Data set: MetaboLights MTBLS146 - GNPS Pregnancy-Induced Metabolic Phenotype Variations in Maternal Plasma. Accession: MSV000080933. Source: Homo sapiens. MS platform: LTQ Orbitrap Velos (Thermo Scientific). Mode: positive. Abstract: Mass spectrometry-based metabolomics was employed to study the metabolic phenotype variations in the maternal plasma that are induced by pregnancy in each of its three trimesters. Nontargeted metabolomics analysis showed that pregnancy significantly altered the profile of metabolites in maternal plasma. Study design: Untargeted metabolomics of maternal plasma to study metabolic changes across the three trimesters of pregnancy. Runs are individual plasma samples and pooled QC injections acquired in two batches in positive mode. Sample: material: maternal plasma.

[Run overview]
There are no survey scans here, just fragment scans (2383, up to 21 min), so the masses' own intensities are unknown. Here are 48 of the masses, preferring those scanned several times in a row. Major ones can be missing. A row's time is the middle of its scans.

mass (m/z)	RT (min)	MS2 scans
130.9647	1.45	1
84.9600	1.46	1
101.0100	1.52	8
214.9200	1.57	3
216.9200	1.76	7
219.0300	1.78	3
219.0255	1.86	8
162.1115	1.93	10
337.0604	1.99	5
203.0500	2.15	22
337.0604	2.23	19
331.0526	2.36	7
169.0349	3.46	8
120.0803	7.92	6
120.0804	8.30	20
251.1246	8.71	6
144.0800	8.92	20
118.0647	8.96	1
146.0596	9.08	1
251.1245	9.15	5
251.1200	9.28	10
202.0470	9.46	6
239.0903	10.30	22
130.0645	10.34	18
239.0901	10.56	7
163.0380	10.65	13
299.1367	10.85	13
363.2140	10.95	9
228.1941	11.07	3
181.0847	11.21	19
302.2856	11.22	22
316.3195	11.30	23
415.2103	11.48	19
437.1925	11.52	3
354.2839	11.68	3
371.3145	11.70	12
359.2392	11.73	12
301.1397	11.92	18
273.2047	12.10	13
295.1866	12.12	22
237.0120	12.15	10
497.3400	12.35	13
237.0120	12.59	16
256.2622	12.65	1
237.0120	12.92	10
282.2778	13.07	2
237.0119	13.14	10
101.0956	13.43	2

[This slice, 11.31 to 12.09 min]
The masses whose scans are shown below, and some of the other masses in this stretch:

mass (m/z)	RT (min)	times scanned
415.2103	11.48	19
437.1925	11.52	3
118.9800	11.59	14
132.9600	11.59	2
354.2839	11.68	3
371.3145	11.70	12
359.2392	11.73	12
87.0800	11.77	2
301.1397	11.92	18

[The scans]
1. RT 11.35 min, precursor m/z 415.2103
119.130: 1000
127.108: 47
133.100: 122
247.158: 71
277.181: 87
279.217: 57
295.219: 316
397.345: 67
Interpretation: Ion formula probably C22H32NaO6+. This scan alone may not settle the call. Some main peaks are unassigned, so the spectrum may be mixed.

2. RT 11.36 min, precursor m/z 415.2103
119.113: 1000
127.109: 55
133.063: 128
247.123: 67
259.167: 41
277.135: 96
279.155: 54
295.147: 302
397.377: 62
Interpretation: Ion formula probably C24H31O6+. This scan alone may not settle the call. Some main peaks are unassigned, so the spectrum may be mixed.

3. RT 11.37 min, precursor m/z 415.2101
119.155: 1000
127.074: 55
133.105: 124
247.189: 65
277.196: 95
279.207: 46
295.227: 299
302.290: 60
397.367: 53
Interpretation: Ion formula probably C22H32NaO6+. This scan alone may not settle the call. Some main peaks are unassigned, so the spectrum may be mixed.

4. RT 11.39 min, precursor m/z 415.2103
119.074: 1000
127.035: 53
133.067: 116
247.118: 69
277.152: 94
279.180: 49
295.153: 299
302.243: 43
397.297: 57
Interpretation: Ion formula probably C24H31O6+. This scan alone may not settle the call. Some main peaks are unassigned, so the spectrum may be mixed.

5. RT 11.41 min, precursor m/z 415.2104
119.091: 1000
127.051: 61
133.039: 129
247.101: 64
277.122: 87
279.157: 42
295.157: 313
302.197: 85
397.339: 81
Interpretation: Ion formula probably C24H31O6+. This scan alone may not settle the call.

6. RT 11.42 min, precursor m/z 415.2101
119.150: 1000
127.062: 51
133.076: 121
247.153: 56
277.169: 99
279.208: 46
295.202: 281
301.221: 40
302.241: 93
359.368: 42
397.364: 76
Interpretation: Ion formula probably C24H31O6+. This scan alone may not settle the call. Some main peaks are unassigned, so the spectrum may be mixed.

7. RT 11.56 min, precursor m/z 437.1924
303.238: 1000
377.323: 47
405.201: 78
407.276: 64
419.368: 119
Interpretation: Ion formula probably C24H30NaO6+. Another ion of the same compound would help confirm this. Some main peaks are unassigned, so the spectrum may be mixed.

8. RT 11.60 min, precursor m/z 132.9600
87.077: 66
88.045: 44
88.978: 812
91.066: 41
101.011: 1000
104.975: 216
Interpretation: Likely inorganic or metal-containing ion. This scan alone may not settle the call. Confidence 0.78.

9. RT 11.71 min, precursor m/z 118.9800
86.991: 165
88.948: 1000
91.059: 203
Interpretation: Likely inorganic or metal-containing ion. Confidence 0.80.

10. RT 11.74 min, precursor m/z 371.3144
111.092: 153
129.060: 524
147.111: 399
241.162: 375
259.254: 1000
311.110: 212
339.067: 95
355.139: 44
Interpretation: Ion formula probably C22H43O4+. This scan alone may not settle the call. Some main peaks are unassigned, so the spectrum may be mixed.

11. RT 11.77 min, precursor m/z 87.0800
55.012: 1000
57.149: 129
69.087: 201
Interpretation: Ion formula probably C5H11O+. Some main peaks are unassigned, so the spectrum may be mixed.

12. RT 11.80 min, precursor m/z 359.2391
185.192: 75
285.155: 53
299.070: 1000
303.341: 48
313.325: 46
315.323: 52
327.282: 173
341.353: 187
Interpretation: Likely siloxane background ion. This scan alone may not settle the call. Confidence 0.93.

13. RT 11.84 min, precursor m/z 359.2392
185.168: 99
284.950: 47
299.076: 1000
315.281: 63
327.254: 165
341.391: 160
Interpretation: Likely siloxane background ion. This scan alone may not settle the call. Confidence 0.93.

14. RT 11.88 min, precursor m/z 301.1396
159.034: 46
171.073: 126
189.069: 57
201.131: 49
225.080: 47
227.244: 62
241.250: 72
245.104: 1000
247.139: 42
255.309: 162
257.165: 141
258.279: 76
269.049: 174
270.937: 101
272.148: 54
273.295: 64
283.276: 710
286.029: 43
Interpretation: Ion formula probably C16H22NaO4+. Another ion of the same compound would help confirm this. Some main peaks are unassigned, so the spectrum may be mixed.

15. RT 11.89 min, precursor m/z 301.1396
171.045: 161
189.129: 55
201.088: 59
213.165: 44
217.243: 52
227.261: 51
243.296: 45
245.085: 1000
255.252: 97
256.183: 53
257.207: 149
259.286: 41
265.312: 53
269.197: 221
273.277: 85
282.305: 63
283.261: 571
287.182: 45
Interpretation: Ion formula probably C16H22NaO4+. Another ion of the same compound would help confirm this. Some main peaks are unassigned, so the spectrum may be mixed.

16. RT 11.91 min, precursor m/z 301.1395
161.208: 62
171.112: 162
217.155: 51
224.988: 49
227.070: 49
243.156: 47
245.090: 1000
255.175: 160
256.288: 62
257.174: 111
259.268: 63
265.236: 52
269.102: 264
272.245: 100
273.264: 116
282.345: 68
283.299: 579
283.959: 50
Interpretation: Ion formula probably C16H22NaO4+. Another ion of the same compound would help confirm this. Some main peaks are unassigned, so the spectrum may be mixed.

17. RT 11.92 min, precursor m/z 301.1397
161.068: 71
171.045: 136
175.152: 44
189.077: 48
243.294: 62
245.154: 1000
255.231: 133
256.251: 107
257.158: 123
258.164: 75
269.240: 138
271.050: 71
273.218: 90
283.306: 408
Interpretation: Ion formula probably C16H22NaO4+. Another ion of the same compound would help confirm this. Some main peaks are unassigned, so the spectrum may be mixed.

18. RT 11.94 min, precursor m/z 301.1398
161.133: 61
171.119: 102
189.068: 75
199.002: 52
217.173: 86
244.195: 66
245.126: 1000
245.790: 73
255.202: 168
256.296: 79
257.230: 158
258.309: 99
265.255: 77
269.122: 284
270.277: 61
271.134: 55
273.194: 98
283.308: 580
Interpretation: Ion formula C16H22NaO4+; adduct and structure open. Another ion of the same compound would help confirm this. Some main peaks are unassigned, so the spectrum may be mixed.

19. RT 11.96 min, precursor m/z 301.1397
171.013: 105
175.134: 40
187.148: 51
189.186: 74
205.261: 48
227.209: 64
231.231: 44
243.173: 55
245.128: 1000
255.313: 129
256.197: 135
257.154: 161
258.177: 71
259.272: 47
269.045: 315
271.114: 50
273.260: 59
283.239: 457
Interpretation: Ion formula C16H22NaO4+; adduct and structure open. Another ion of the same compound would help confirm this. Some main peaks are unassigned, so the spectrum may be mixed.

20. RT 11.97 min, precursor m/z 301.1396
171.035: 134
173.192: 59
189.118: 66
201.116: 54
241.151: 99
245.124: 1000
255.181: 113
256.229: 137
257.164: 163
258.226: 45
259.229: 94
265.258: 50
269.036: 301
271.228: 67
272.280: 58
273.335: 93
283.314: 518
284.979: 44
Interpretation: Ion formula probably C16H22NaO4+. Another ion of the same compound would help confirm this. Some main peaks are unassigned, so the spectrum may be mixed.

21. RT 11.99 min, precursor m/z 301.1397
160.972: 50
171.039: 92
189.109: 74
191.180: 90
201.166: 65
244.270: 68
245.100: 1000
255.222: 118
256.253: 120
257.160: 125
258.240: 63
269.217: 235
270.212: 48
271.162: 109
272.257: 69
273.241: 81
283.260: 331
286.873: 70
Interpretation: Ion formula C16H22NaO4+; adduct and structure open. Another ion of the same compound would help confirm this. Some main peaks are unassigned, so the spectrum may be mixed.

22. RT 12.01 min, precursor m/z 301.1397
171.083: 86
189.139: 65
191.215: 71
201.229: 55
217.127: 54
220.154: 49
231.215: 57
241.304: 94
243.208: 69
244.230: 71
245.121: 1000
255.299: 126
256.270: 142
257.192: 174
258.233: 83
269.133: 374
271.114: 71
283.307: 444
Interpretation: Ion formula C16H22NaO4+; adduct and structure open. Another ion of the same compound would help confirm this. Some main peaks are unassigned, so the spectrum may be mixed.

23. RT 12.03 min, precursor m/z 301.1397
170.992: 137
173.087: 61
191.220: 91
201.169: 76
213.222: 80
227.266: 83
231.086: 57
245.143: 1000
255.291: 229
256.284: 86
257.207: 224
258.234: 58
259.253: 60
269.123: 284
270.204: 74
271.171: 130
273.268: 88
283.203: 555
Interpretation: Ion formula probably C16H22NaO4+. Another ion of the same compound would help confirm this. Some main peaks are unassigned, so the spectrum may be mixed.

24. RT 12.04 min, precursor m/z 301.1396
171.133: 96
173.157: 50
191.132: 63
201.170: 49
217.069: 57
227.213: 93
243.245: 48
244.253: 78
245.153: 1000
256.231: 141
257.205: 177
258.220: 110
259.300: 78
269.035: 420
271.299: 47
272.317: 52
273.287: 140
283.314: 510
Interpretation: Ion formula probably C16H22NaO4+. Another ion of the same compound would help confirm this. Some main peaks are unassigned, so the spectrum may be mixed.

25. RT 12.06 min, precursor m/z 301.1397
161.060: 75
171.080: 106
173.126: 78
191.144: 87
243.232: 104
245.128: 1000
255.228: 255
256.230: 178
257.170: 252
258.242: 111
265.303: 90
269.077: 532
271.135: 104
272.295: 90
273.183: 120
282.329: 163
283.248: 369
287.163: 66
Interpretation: Ion formula probably C16H22NaO4+. Another ion of the same compound would help confirm this. Some main peaks are unassigned, so the spectrum may be mixed.

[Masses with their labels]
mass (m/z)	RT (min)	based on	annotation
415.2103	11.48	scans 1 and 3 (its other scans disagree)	tentatively C22H32NaO6+ (the spectrum may be mixed)
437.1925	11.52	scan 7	tentatively C24H30NaO6+ (the spectrum may be mixed)
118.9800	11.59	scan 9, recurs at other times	probably an inorganic or metal-containing ion (perhaps background, or a peak's tail)
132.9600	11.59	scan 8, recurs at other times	probably an inorganic or metal-containing ion (perhaps background, or a peak's tail)
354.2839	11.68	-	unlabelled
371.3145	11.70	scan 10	tentatively C22H43O4+ (the spectrum may be mixed)
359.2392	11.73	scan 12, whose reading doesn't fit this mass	unlabelled
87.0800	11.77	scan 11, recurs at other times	tentatively C5H11O+ (the spectrum may be mixed) (perhaps background, or a peak's tail)
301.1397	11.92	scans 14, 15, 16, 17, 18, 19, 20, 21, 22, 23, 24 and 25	tentatively C16H22NaO4+ (the spectrum may be mixed)